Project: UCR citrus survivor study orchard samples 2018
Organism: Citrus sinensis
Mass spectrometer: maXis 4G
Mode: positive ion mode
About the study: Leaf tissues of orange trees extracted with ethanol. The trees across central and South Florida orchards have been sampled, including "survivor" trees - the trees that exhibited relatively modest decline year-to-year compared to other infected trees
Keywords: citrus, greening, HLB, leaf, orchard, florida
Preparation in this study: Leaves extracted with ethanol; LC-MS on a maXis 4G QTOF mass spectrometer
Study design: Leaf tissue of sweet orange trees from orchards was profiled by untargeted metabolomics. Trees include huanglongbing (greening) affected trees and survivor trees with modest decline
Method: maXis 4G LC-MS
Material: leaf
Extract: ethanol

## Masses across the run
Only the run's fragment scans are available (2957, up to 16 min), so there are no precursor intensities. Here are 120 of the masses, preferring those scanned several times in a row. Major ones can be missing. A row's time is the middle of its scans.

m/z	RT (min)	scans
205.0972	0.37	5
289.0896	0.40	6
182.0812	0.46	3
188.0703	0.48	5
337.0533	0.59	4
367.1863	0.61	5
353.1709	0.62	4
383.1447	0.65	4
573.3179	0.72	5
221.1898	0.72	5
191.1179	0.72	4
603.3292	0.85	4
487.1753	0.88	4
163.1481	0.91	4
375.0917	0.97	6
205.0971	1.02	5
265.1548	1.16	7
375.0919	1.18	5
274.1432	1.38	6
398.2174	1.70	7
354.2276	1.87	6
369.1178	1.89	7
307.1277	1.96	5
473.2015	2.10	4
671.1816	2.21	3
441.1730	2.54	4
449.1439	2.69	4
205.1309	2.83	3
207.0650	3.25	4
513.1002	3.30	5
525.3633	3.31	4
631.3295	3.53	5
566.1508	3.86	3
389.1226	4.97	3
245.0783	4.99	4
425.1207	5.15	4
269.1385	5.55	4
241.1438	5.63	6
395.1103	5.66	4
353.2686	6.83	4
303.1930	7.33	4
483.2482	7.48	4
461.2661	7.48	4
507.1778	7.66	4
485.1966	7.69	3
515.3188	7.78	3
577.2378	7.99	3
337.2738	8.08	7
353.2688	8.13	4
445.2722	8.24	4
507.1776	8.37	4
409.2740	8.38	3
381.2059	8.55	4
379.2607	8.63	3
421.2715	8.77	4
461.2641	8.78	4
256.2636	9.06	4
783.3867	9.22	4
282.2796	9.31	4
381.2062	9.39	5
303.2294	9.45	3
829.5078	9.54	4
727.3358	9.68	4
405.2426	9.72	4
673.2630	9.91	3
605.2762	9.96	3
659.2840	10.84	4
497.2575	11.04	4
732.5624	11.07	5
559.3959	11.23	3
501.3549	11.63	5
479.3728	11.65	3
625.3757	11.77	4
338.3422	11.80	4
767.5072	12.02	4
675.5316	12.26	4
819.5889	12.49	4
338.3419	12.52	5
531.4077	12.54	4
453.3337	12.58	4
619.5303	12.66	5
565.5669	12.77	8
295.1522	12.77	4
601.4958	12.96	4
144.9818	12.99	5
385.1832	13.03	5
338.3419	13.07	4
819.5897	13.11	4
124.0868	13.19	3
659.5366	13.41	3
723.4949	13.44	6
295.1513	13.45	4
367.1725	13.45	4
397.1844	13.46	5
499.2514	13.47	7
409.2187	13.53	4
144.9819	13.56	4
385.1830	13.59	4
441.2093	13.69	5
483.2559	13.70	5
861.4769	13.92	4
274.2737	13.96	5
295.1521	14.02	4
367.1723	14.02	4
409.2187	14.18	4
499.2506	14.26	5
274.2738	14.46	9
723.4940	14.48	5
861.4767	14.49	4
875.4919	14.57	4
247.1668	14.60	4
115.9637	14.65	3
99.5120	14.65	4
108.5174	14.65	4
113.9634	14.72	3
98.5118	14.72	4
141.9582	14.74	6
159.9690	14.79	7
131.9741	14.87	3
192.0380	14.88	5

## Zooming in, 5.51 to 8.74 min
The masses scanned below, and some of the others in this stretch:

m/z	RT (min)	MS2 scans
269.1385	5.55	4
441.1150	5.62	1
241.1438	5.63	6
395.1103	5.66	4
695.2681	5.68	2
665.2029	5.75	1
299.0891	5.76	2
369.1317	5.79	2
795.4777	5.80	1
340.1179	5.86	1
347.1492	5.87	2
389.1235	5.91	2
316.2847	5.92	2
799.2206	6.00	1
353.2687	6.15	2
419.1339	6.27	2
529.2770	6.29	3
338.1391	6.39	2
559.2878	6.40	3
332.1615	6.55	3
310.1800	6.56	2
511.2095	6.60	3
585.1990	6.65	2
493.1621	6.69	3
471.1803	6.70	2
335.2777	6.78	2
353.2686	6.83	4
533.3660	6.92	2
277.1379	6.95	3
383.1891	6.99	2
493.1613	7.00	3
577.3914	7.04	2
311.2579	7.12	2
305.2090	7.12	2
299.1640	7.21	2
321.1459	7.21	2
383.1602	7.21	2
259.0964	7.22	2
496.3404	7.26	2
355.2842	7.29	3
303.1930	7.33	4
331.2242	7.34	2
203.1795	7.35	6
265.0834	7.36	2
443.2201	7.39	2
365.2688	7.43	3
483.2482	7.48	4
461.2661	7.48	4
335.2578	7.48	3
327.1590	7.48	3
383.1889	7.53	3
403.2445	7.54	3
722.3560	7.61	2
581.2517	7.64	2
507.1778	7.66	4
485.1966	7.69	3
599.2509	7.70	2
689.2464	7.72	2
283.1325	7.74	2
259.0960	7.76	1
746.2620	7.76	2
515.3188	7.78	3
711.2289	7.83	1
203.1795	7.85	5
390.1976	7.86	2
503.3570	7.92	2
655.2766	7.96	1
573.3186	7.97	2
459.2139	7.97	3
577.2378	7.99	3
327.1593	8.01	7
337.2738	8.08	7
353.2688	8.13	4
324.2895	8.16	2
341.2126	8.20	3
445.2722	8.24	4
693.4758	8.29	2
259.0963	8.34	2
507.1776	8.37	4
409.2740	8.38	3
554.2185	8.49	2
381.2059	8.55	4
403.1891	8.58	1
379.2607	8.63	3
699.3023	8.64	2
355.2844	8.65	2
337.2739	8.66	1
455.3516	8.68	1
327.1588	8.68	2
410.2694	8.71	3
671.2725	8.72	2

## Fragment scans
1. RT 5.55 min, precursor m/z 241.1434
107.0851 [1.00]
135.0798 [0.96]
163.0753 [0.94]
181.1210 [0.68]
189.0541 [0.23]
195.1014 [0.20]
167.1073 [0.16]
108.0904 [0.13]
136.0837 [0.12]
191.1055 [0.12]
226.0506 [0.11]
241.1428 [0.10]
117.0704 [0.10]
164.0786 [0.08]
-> C13H21O4+; most likely C13H20O4 as [M+H]+. No structure assigned.
Fragment ions: m/z 241.1428 precursor | m/z 195.1014 C11H15O3+ loss of C2H6O | m/z 191.1055 C12H15O2+ | m/z 181.1210 C11H17O2+ loss of C2H4O2 | m/z 163.0753 C10H11O2+ | m/z 135.0798 C9H11O+ | m/z 117.0704 C9H9+ | m/z 107.0851 C8H11+

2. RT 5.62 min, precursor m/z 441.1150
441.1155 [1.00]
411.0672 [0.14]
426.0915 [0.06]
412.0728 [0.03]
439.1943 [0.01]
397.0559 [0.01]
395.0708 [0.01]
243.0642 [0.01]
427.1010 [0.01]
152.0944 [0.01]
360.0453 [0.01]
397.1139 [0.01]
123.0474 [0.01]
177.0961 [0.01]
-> C21H22NaO9+; most likely C21H22O9 as [M+Na]+. No structure assigned.
Fragment ions: m/z 441.1155 precursor | m/z 426.0915 C20H19NaO9+• | m/z 411.0672 C19H16NaO9+ loss of C2H6 | m/z 395.0708 C19H16NaO8+ loss of C2H6O | m/z 243.0642 C14H11O4+
Candidates for C21H22O9 [M+Na]+, with the chance of each: 0.16 Natsudaidain, COc1ccc(-c2oc3c(OC)c(OC)c(OC)c(OC)c3c(=O)c2O)cc1OC | 0.04 Gardenin A, COc1cc(-c2cc(=O)c3c(O)c(OC)c(OC)c(OC)c3o2)cc(OC)c1OC | 0.04 COc1ccc(-c2oc3c(OC)c(OC)c(OC)c(O)c3c(=O)c2OC)cc1OC | 0.76 not listed

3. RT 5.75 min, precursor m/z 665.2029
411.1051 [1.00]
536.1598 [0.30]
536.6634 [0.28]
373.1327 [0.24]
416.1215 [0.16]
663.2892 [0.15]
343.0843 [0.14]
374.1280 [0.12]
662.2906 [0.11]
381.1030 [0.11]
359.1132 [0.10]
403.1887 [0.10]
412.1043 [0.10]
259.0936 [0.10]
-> Mass differences fit C5H7NO3 to 536.1598. No confident formula. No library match.

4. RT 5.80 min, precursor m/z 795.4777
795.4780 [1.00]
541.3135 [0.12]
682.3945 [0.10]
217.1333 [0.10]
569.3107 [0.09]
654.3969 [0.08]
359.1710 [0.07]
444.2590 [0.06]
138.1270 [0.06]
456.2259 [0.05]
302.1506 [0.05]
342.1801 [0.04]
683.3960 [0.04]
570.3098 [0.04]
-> Level 3: C41H62N8O8 | [M+H]+ | CC(C)CC1NC(=O)CNC(=O)CNC(=O)C(Cc2ccccc2)NC(=O)C2CCCN2C(=O)C2CCCN2C(=O)C(CC(C)C)NC(=O)C(CC(C)C)NC1=O or isomer.
Fragment ions: m/z 795.4780 precursor | m/z 682.3945 C40H52N5O5+ | m/z 569.3107 C33H45O8+ | m/z 456.2259 C28H30N3O3+ | m/z 342.1801 C19H24N3O3+ | m/z 217.1333 C13H17N2O+ | m/z 138.1270 C9H16N+

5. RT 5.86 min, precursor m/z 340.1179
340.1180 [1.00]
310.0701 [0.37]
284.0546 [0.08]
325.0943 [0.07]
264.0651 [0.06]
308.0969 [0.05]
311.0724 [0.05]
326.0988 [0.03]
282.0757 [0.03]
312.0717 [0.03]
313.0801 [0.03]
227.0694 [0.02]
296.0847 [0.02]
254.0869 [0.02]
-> C19H18NO5+; most likely C19H17NO5 as [M+H]+. No structure assigned.
Fragment ions: m/z 340.1180 precursor | m/z 325.0943 C18H15NO5+• | m/z 310.0701 C17H12NO5+ loss of C2H6 | m/z 284.0546 C15H10NO5+ loss of C4H8 | m/z 282.0757 C16H12NO4+ loss of C3H6O | m/z 264.0651 C16H10NO3+ loss of C3H8O2 | m/z 227.0694 C14H11O3+
Candidates for C19H17NO5 [M+H]+, with the chance of each: 0.20 COc1c(O)ccc2c(=O)c3c(O)cc4c(c3[nH]c12)C=CC(C)(C)O4 | 0.05 Citracridone III, Cn1c2c(O)c(O)ccc2c(=O)c2c(O)cc3c(c21)C=CC(C)(C)O3 | 0.75 not listed

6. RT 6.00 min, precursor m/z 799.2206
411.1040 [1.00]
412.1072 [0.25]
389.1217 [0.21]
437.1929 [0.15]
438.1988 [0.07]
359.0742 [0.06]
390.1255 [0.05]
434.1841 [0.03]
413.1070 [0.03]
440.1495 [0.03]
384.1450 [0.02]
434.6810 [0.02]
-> Ion formula C40H40NaO16+; adduct and structure open.
Fragment ions: m/z 411.1040 C20H20NaO8+ | m/z 389.1217 C20H21O8+

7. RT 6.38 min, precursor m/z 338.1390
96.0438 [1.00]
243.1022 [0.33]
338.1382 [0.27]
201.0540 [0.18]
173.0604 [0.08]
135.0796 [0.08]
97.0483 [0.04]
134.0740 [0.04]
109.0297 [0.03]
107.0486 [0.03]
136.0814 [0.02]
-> Ion formula C20H20NO4+; adduct and structure open.
Fragment ions: m/z 338.1382 precursor | m/z 201.0540 C12H9O3+ | m/z 135.0796 C9H11O+ | m/z 96.0438 C5H6NO+

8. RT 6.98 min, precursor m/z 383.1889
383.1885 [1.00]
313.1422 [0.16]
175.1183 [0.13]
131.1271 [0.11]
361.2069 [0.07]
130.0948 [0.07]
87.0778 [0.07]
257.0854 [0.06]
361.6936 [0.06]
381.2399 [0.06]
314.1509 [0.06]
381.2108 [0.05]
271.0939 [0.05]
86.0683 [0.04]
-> No confident formula. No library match.

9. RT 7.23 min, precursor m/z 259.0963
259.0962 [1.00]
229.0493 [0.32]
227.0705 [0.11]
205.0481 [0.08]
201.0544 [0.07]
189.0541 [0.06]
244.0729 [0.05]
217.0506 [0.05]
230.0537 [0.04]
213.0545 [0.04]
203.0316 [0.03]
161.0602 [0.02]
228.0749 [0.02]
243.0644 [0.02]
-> C15H15O4+; most likely C15H14O4 as [M+H]+. No structure assigned.
Fragment ions: m/z 259.0962 precursor | m/z 244.0729 C14H12O4+• | m/z 243.0644 C14H11O4+ loss of CH4 | m/z 229.0493 C13H9O4+ loss of C2H6 | m/z 227.0705 C14H11O3+ loss of CH4O | m/z 213.0545 C13H9O3+ loss of C2H6O | m/z 205.0481 C11H9O4+ loss of C4H6 | m/z 201.0544 C12H9O3+ loss of C3H6O | m/z 189.0541 C11H9O3+ loss of C4H6O
Candidates for C15H14O4 [M+H]+, with the chance of each: 0.24 Xanthoxyletin, COc1c2c(cc3oc(=O)ccc13)OC(C)(C)C=C2 | 0.07 5-Methoxyseselin, COc1cc2c(c3oc(=O)ccc13)C=CC(C)(C)O2 | 0.69 not listed

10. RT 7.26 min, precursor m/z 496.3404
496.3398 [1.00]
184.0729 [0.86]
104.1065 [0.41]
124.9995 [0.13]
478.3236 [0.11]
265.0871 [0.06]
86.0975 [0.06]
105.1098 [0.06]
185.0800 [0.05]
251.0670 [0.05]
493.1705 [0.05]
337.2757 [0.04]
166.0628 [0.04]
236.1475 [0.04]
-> Lipid: LPC 16:0 (C24H50NO7P, [M+H]+). Branching and the place of the chain on the backbone are not determined.
Fragment ions: m/z 496.3398 precursor | m/z 251.0670 C9H16O6P+ | m/z 185.0800 C9H13O4+ | m/z 184.0729 C5H15NO4P+ | m/z 166.0628 C5H13NO3P+ | m/z 124.9995 C2H6O4P+ | m/z 104.1065 C5H14NO+

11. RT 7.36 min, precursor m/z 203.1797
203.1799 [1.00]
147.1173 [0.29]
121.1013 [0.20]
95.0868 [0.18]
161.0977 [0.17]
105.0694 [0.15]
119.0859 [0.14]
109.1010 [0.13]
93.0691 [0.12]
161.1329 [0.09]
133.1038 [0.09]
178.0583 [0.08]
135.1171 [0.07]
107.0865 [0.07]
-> Ion formula C15H23+; adduct and structure open.
Fragment ions: m/z 203.1799 precursor | m/z 161.1329 C12H17+ loss of C3H6 | m/z 147.1173 C11H15+ loss of C4H8 | m/z 135.1171 C10H15+ loss of C5H8 | m/z 121.1013 C9H13+ loss of C6H10 | m/z 119.0859 C9H11+ loss of C6H12 | m/z 109.1010 C8H13+ loss of C7H10 | m/z 105.0694 C8H9+ loss of C7H14 | m/z 93.0691 C7H9+
Candidates, with the chance of each: 0.26 b-Caryophyllene oxide, C=C1CCC2OC2(C)CCC2C1CC2(C)C as [M+H-H2O]+ | 0.05 C=C1CCC(C(C)C)=CC2C1CCC2(C)O as [M+H-H2O]+ | 0.04 C=C1C=C2CCC(C(=C)C)CC2(C)CC1 as [M+H]+ | 0.65 not listed

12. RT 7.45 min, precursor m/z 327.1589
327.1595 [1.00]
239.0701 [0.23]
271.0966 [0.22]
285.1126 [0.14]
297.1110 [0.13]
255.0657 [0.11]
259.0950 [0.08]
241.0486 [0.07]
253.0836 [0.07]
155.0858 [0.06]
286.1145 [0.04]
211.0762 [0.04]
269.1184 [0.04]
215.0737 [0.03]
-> C20H23O4+; most likely C20H22O4 as [M+H]+. No structure assigned.
Fragment ions: m/z 327.1595 precursor | m/z 297.1110 C18H17O4+ loss of C2H6 | m/z 271.0966 C16H15O4+ loss of C4H8 | m/z 259.0950 C15H15O4+ loss of C5H8 | m/z 241.0486 C14H9O4+ loss of C6H14 | m/z 239.0701 C15H11O3+ loss of C5H12O | m/z 155.0858 C12H11+
Candidates for C20H22O4 [M+H]+, with the chance of each: 0.29 Dentatin, C=CC(C)(C)c1c2c(c(OC)c3ccc(=O)oc13)C=CC(C)(C)O2 | 0.17 C=CC(C)(C)c1c(OC)c2c(c3ccc(=O)oc13)OC(C)(C)C=C2 | 0.54 not listed

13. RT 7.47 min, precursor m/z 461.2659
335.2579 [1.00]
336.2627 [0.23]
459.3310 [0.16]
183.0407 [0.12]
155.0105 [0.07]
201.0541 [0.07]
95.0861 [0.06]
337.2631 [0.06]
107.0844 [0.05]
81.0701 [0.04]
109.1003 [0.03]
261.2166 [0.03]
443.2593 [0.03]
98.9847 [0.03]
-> C23H42O7P+; most likely C23H41O7P as [M+H]+. No structure assigned. Class: Glycerophospholipids.
Fragment ions: m/z 335.2579 C21H35O3+ | m/z 201.0541 C12H9O3+ | m/z 183.0407 C5H12O5P+ | m/z 155.0105 C3H8O5P+ | m/z 107.0844 C8H11+ | m/z 95.0861 C7H11+
Candidates for C23H41O7P [M+H]+, with the chance of each: 0.44 CCC=CCC=CCC=CCCCCCCCC(=O)OCC(O)COP(=O)(O)OCC | 0.04 CCC=CCC=CCC=CCCCCCCCC(=O)OC(CO)COP(=O)(O)OCC (in silico) | 0.52 not listed

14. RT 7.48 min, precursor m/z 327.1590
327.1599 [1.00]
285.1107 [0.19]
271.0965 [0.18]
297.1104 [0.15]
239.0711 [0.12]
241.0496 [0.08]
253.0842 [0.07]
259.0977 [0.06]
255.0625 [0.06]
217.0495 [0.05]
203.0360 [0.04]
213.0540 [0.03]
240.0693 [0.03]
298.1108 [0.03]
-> C20H23O4+; most likely C20H22O4 as [M+H]+. No structure assigned.
Fragment ions: m/z 327.1599 precursor | m/z 297.1104 C18H17O4+ loss of C2H6 | m/z 285.1107 C17H17O4+ loss of C3H6 | m/z 271.0965 C16H15O4+ loss of C4H8 | m/z 253.0842 C16H13O3+ loss of C4H10O | m/z 241.0496 C14H9O4+ loss of C6H14 | m/z 217.0495 C12H9O4+ | m/z 213.0540 C13H9O3+
Candidates for C20H22O4 [M+H]+, with the chance of each: 0.29 Dentatin, C=CC(C)(C)c1c2c(c(OC)c3ccc(=O)oc13)C=CC(C)(C)O2 | 0.17 C=CC(C)(C)c1c(OC)c2c(c3ccc(=O)oc13)OC(C)(C)C=C2 | 0.54 not listed

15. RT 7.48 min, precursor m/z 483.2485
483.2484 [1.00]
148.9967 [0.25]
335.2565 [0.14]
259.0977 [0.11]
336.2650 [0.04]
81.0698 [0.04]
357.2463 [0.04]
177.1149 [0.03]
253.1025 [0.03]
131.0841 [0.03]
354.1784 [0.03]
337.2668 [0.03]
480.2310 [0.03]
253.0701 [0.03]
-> Appears at about the same time as scan 13, and together they fit one molecule, C23H41O7P, as [M+H]+ there and [M+Na]+ here. Tentatively CCC=CCC=CCC=CCCCCCCCC(=O)OCC(O)COP(=O)(O)OCC or a related isomer (C23H41O7P, [M+Na]+). This scan alone may not settle the call.
Fragment ions: m/z 483.2484 precursor | m/z 336.2650 C21H36O3+• | m/z 335.2565 C21H35O3+ | m/z 148.9967 C2H7NaO4P+ | m/z 81.0698 C6H9+
Candidates for C23H41O7P [M+Na]+, with the chance of each: 0.39 CCC=CCC=CCC=CCCCCCCCC(=O)OCC(O)COP(=O)(O)OCC | 0.61 not listed

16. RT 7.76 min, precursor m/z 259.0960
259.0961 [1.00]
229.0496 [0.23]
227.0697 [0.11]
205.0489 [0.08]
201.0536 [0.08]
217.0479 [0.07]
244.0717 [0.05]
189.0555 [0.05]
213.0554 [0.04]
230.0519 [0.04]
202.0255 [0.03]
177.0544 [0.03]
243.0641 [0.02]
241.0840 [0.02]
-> Ion formula C15H15O4+; adduct and structure open.
Fragment ions: m/z 259.0961 precursor | m/z 244.0717 C14H12O4+• | m/z 243.0641 C14H11O4+ loss of CH4 | m/z 229.0496 C13H9O4+ loss of C2H6 | m/z 227.0697 C14H11O3+ loss of CH4O | m/z 217.0479 C12H9O4+ loss of C3H6 | m/z 205.0489 C11H9O4+ loss of C4H6 | m/z 202.0255 C11H6O4+• | m/z 201.0536 C12H9O3+ loss of C3H6O | m/z 177.0544 C10H9O3+ loss of C5H6O

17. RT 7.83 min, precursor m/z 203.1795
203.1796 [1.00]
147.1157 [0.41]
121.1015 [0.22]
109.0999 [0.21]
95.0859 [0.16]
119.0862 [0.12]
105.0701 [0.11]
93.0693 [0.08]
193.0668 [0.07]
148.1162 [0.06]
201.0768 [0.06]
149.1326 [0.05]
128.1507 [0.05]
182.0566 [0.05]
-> Ion formula C15H23+; adduct and structure open.
Fragment ions: m/z 203.1796 precursor | m/z 149.1326 C11H17+ loss of C4H6 | m/z 147.1157 C11H15+ loss of C4H8 | m/z 121.1015 C9H13+ loss of C6H10 | m/z 109.0999 C8H13+ loss of C7H10 | m/z 105.0701 C8H9+ loss of C7H14 | m/z 95.0859 C7H11+ | m/z 93.0693 C7H9+

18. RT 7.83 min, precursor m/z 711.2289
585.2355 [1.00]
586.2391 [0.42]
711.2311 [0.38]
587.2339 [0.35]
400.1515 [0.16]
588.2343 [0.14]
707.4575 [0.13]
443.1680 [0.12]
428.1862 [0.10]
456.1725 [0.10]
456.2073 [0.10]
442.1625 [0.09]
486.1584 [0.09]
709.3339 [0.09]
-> No confident formula. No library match.

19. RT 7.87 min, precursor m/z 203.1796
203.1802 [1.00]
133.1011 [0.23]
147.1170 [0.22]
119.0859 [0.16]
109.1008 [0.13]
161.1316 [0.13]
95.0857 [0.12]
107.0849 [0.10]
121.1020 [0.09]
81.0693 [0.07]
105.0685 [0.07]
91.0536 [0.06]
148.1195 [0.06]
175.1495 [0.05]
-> Ion formula C15H23+; adduct and structure open.
Fragment ions: m/z 203.1802 precursor | m/z 161.1316 C12H17+ loss of C3H6 | m/z 147.1170 C11H15+ loss of C4H8 | m/z 133.1011 C10H13+ loss of C5H10 | m/z 119.0859 C9H11+ loss of C6H12 | m/z 109.1008 C8H13+ loss of C7H10 | m/z 107.0849 C8H11+ loss of C7H12 | m/z 95.0857 C7H11+ | m/z 91.0536 C7H7+ | m/z 81.0693 C6H9+

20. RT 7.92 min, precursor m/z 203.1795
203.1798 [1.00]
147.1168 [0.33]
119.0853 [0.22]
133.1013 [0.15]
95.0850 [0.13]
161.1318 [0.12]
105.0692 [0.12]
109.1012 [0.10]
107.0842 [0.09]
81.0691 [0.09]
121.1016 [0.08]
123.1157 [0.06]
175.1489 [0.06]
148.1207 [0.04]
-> Ion formula C15H23+; adduct and structure open.
Fragment ions: m/z 203.1798 precursor | m/z 161.1318 C12H17+ loss of C3H6 | m/z 147.1168 C11H15+ loss of C4H8 | m/z 133.1013 C10H13+ loss of C5H10 | m/z 123.1157 C9H15+ loss of C6H8 | m/z 121.1016 C9H13+ loss of C6H10 | m/z 119.0853 C9H11+ loss of C6H12 | m/z 109.1012 C8H13+ loss of C7H10 | m/z 107.0842 C8H11+ loss of C7H12 | m/z 105.0692 C8H9+ loss of C7H14 | m/z 95.0850 C7H11+ | m/z 81.0691 C6H9+

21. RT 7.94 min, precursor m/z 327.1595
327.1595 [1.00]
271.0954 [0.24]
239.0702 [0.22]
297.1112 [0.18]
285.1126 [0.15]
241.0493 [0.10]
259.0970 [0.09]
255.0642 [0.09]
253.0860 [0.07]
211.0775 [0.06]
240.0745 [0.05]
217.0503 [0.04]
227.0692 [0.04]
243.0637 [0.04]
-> C20H23O4+; most likely C20H22O4 as [M+H]+. No structure assigned.
Fragment ions: m/z 327.1595 precursor | m/z 297.1112 C18H17O4+ loss of C2H6 | m/z 271.0954 C16H15O4+ loss of C4H8 | m/z 255.0642 C15H11O4+ loss of C5H12 | m/z 253.0860 C16H13O3+ loss of C4H10O | m/z 243.0637 C14H11O4+ loss of C6H12 | m/z 241.0493 C14H9O4+ loss of C6H14 | m/z 239.0702 C15H11O3+ loss of C5H12O | m/z 227.0692 C14H11O3+
Candidates for C20H22O4 [M+H]+, with the chance of each: 0.29 Dentatin, C=CC(C)(C)c1c2c(c(OC)c3ccc(=O)oc13)C=CC(C)(C)O2 | 0.17 C=CC(C)(C)c1c(OC)c2c(c3ccc(=O)oc13)OC(C)(C)C=C2 | 0.54 not listed

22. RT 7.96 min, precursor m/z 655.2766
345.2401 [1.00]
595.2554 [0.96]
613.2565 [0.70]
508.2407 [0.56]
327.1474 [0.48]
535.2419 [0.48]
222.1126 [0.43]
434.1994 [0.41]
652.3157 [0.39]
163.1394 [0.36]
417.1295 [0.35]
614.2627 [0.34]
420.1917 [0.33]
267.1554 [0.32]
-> Tentative composition C36H39N4O8+.
Fragment ions: m/z 595.2554 C34H35N4O6+ loss of C2H4O2 | m/z 535.2419 C30H35N2O7+ | m/z 508.2407 C28H34N3O6+ | m/z 434.1994 C29H26N2O2+• | m/z 417.1295 C20H21N2O8+ | m/z 327.1474 C22H19N2O+ | m/z 267.1554 C10H23N2O6+ | m/z 222.1126 C12H16NO3+

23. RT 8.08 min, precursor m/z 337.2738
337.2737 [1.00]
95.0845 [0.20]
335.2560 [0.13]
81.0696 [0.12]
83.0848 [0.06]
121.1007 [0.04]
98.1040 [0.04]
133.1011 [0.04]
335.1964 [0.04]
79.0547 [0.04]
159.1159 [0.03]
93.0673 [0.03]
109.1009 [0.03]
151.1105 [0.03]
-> Ion formula C21H37O3+; adduct and structure open.
Fragment ions: m/z 337.2737 precursor | m/z 159.1159 C12H15+ | m/z 151.1105 C10H15O+ | m/z 133.1011 C10H13+ | m/z 121.1007 C9H13+ | m/z 109.1009 C8H13+ | m/z 95.0845 C7H11+ | m/z 83.0848 C6H11+ | m/z 81.0696 C6H9+ | m/z 79.0547 C6H7+

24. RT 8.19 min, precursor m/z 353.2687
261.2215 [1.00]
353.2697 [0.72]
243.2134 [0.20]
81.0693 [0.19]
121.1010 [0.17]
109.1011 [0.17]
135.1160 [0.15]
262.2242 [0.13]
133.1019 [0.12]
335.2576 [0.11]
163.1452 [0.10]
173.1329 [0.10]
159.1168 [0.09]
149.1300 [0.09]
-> MG 18:3, C21H36O4, [M+H]+ (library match). The chain is known only by its carbons and double bonds.
Fragment ions: m/z 353.2697 precursor | m/z 335.2576 C21H35O3+ loss of H2O | m/z 261.2215 C18H29O+ loss of C3H8O3 | m/z 173.1329 C13H17+ | m/z 159.1168 C12H15+ | m/z 135.1160 C10H15+ | m/z 121.1010 C9H13+ | m/z 109.1011 C8H13+ | m/z 81.0693 C6H9+

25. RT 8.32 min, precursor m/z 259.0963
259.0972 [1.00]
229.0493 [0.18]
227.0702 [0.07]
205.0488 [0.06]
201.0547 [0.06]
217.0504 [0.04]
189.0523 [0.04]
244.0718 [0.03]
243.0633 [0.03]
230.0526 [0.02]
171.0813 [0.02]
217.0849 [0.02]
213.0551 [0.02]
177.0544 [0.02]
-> [M+H]+ of C15H14O4. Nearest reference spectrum Xanthoxyletin, COc1c2c(cc3oc(=O)ccc13)OC(C)(C)C=C2; the fit is partial, so an isomer is as likely.
Fragment ions: m/z 259.0972 precursor | m/z 244.0718 C14H12O4+• | m/z 243.0633 C14H11O4+ loss of CH4 | m/z 229.0493 C13H9O4+ loss of C2H6 | m/z 227.0702 C14H11O3+ loss of CH4O | m/z 201.0547 C12H9O3+ loss of C3H6O

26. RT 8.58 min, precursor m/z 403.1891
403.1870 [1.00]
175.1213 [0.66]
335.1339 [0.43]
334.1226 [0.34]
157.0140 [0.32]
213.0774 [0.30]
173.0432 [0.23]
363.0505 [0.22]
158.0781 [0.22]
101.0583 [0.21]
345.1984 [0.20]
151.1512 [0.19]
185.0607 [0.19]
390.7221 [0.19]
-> Tentative composition C24H28NaO4+. This scan alone may not settle the call. Much of the strong signal is not assigned to this ion.

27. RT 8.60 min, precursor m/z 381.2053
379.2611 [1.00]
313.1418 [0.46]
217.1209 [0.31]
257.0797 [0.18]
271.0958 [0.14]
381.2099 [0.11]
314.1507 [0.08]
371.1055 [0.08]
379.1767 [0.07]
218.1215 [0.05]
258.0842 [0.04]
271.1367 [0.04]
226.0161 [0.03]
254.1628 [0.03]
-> Ion formula C24H29O4+; adduct and structure open. This scan alone may not settle the call.
Fragment ions: m/z 313.1418 C19H21O4+ loss of C5H8 | m/z 271.0958 C16H15O4+ | m/z 257.0797 C15H13O4+ | m/z 217.1209 C14H17O2+

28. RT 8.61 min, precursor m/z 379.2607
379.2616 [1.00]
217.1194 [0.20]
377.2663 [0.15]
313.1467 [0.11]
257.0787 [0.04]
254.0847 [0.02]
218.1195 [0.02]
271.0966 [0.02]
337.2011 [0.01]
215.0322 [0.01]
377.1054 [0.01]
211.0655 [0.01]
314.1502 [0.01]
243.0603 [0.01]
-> Ion formula C24H36NaO2+; adduct and structure open. Another ion of the same compound would help confirm this.

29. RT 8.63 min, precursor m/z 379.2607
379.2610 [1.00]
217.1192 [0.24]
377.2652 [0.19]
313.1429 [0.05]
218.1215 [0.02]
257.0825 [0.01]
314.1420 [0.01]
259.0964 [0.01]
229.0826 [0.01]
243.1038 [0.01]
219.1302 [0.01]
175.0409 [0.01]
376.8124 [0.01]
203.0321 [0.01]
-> Ion formula C24H36NaO2+; adduct and structure open. Another ion of the same compound would help confirm this.
Fragment ions: m/z 379.2610 precursor | m/z 217.1192 C12H18NaO2+

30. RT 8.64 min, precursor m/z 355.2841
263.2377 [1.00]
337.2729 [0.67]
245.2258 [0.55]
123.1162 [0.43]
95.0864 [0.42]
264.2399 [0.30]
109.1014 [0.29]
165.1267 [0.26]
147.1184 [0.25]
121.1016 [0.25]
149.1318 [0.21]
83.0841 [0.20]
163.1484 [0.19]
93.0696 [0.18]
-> Ion formula C21H39O4+; adduct and structure open.
Fragment ions: m/z 337.2729 C21H37O3+ loss of H2O | m/z 245.2258 C18H29+ | m/z 165.1267 C11H17O+ | m/z 163.1484 C12H19+ | m/z 149.1318 C11H17+ | m/z 123.1162 C9H15+ | m/z 121.1016 C9H13+ | m/z 109.1014 C8H13+ | m/z 93.0696 C7H9+

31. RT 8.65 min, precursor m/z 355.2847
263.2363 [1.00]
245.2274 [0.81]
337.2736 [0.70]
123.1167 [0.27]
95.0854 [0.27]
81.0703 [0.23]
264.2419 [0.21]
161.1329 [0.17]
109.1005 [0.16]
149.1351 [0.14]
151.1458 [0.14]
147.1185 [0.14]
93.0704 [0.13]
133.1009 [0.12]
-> C21H39O4+; most likely C21H38O4 as [M+H]+. No structure assigned.
Fragment ions: m/z 337.2736 C21H37O3+ loss of H2O | m/z 263.2363 C18H31O+ loss of C3H8O3 | m/z 161.1329 C12H17+ | m/z 133.1009 C10H13+ | m/z 123.1167 C9H15+ | m/z 109.1005 C8H13+ | m/z 95.0854 C7H11+ | m/z 93.0704 C7H9+ | m/z 81.0703 C6H9+

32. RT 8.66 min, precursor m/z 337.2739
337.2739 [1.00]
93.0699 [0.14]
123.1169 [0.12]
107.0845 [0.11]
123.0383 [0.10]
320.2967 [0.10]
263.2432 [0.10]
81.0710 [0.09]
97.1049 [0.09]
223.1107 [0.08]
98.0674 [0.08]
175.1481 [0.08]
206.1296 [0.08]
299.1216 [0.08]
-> Ion formula C21H37O3+; adduct and structure open.

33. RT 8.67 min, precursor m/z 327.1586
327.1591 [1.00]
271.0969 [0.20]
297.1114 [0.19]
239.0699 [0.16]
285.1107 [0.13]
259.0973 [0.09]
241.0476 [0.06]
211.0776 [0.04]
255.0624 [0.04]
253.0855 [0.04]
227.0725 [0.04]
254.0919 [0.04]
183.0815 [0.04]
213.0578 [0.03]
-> C20H23O4+; most likely C20H22O4 as [M+H]+. No structure assigned.
Fragment ions: m/z 327.1591 precursor | m/z 297.1114 C18H17O4+ loss of C2H6 | m/z 285.1107 C17H17O4+ loss of C3H6 | m/z 271.0969 C16H15O4+ loss of C4H8 | m/z 254.0919 C16H14O3+• | m/z 253.0855 C16H13O3+ loss of C4H10O | m/z 239.0699 C15H11O3+ loss of C5H12O
Candidates for C20H22O4 [M+H]+, with the chance of each: 0.29 Dentatin, C=CC(C)(C)c1c2c(c(OC)c3ccc(=O)oc13)C=CC(C)(C)O2 | 0.17 C=CC(C)(C)c1c(OC)c2c(c3ccc(=O)oc13)OC(C)(C)C=C2 | 0.54 not listed

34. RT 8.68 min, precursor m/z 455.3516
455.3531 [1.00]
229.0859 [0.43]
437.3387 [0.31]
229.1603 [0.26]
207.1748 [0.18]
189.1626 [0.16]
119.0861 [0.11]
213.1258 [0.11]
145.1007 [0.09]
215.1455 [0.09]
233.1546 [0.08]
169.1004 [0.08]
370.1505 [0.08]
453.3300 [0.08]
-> Ion formula C30H47O3+; adduct and structure open.

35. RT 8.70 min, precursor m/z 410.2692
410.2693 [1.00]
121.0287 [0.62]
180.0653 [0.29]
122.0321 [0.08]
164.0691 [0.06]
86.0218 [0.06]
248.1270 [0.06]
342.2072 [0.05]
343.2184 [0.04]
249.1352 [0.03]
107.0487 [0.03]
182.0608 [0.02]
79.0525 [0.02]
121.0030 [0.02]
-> Tentative composition C26H36NO3+. This scan alone may not settle the call.
Fragment ions: m/z 410.2693 precursor | m/z 248.1270 C14H18NO3+ | m/z 180.0653 C9H10NO3+ | m/z 164.0691 C9H10NO2+ | m/z 121.0287 C7H5O2+ | m/z 107.0487 C7H7O+

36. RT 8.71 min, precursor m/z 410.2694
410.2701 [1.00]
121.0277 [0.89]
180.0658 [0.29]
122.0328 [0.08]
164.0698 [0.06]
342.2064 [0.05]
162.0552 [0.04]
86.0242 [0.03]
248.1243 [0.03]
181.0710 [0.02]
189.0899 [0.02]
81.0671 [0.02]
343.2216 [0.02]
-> Tentative composition C26H36NO3+.
Fragment ions: m/z 410.2701 precursor | m/z 342.2064 C21H28NO3+ loss of C5H8 | m/z 180.0658 C9H10NO3+ | m/z 164.0698 C9H10NO2+ | m/z 162.0552 C9H8NO2+ | m/z 121.0277 C7H5O2+

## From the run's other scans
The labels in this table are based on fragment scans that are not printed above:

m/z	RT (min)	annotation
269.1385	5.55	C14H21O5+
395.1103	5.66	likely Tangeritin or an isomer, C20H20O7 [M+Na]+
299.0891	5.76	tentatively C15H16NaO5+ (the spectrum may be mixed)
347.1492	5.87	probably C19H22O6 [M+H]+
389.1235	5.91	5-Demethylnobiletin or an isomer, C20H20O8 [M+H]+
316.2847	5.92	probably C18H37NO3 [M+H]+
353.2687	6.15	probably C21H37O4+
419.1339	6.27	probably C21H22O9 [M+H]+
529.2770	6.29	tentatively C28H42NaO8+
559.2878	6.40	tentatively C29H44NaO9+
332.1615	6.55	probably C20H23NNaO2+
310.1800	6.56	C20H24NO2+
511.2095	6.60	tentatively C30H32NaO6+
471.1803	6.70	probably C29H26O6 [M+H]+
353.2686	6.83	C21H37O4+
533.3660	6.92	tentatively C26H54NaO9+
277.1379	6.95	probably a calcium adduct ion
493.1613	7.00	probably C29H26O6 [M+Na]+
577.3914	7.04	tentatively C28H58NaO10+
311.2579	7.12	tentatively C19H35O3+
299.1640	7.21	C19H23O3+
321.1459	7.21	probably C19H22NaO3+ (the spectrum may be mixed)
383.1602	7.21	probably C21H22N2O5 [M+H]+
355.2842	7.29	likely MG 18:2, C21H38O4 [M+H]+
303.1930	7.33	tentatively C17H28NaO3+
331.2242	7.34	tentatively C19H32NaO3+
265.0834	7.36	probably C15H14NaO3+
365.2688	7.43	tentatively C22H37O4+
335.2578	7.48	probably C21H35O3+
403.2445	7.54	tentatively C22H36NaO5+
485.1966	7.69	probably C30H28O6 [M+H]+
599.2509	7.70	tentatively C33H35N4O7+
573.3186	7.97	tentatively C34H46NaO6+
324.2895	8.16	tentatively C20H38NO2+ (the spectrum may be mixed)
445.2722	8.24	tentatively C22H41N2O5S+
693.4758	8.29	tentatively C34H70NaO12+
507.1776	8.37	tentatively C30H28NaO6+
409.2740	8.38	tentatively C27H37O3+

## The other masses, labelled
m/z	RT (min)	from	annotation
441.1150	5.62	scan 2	probably C21H22O9 [M+Na]+
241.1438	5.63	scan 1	probably C13H20O4 [M+H]+
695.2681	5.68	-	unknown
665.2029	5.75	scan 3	unknown
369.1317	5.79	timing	probably [M+Na]+ of the molecule that gives 347.1492 (C19H22O6)
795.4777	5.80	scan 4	tentatively CC(C)CC1NC(=O)CNC(=O)CNC(=O)C(Cc2ccccc2)NC(=O)C2CCCN2C(=O)C2CCCN2C(=O)C(CC(C)C)NC(=O)C(CC(C)C)NC1=O or an isomer, C41H62N8O8 [M+H]+
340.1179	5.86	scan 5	probably C19H17NO5 [M+H]+
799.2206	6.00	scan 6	C40H40NaO16+
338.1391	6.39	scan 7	C20H20NO4+
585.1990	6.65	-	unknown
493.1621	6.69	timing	probably [M+Na]+ of the molecule that gives 471.1803 (C29H26O6)
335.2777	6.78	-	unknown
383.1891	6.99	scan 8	unknown
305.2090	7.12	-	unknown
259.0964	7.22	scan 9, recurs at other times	probably C15H14O4 [M+H]+ (perhaps background, or a peak's tail)
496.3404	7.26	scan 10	LPC 16:0, C24H50NO7P [M+H]+
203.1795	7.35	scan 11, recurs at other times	C15H23+ (perhaps background, or a peak's tail)
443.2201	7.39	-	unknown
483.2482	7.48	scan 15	tentatively CCC=CCC=CCC=CCCCCCCCC(=O)OCC(O)COP(=O)(O)OCC or an isomer, C23H41O7P [M+Na]+
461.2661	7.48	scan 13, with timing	probably [M+H]+ of the molecule that gives 483.2482 (tentatively CCC=CCC=CCC=CCCCCCCCC(=O)OCC(O)COP(=O)(O)OCC or an isomer)
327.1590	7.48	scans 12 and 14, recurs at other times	probably C20H22O4 [M+H]+ (perhaps background, or a peak's tail)
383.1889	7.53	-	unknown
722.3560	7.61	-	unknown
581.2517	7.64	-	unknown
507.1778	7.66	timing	probably [M+Na]+ of the molecule that gives 485.1966 (C30H28O6)
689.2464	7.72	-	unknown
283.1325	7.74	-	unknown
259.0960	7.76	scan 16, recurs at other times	C15H15O4+ (perhaps background, or a peak's tail)
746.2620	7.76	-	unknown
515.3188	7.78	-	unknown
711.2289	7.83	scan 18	unknown
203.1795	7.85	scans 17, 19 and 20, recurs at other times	C15H23+ (perhaps background, or a peak's tail)
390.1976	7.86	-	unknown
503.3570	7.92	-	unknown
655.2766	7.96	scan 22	tentatively C36H39N4O8+
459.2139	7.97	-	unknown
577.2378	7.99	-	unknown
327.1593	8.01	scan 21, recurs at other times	probably C20H22O4 [M+H]+ (perhaps background, or a peak's tail)
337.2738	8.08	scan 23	C21H37O3+
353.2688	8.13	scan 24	putatively MG 18:3, C21H36O4 [M+H]+
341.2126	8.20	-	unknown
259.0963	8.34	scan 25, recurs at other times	tentatively Xanthoxyletin or an isomer, C15H14O4 [M+H]+ (perhaps background, or a peak's tail)
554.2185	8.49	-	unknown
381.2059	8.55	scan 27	probably C24H29O4+
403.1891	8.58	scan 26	tentatively C24H28NaO4+ (the spectrum may be mixed)
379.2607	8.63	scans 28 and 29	probably C24H36NaO2+
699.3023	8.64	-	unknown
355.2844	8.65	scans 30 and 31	probably C21H38O4 [M+H]+
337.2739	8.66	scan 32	probably C21H37O3+
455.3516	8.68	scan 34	probably C30H47O3+
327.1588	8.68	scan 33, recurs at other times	probably C20H22O4 [M+H]+ (perhaps background, or a peak's tail)
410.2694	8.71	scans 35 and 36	tentatively C26H36NO3+
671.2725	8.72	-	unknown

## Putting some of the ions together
- At 5.87 min, 2 masses probably come from one molecule, C19H22O6: 347.1492 [M+H]+ and 369.1317 [M+Na]+.
- At 6.70 min, 2 masses probably come from one molecule, C29H26O6: 471.1803 [M+H]+ and 493.1621 [M+Na]+.
- At 7.48 min, 2 masses probably come from one molecule, tentatively CCC=CCC=CCC=CCCCCCCCC(=O)OCC(O)COP(=O)(O)OCC or an isomer (C23H41O7P): 483.2482 [M+Na]+ and 461.2661 [M+H]+.
- At 7.69 min, 2 masses probably come from one molecule, C30H28O6: 485.1966 [M+H]+ and 507.1778 [M+Na]+.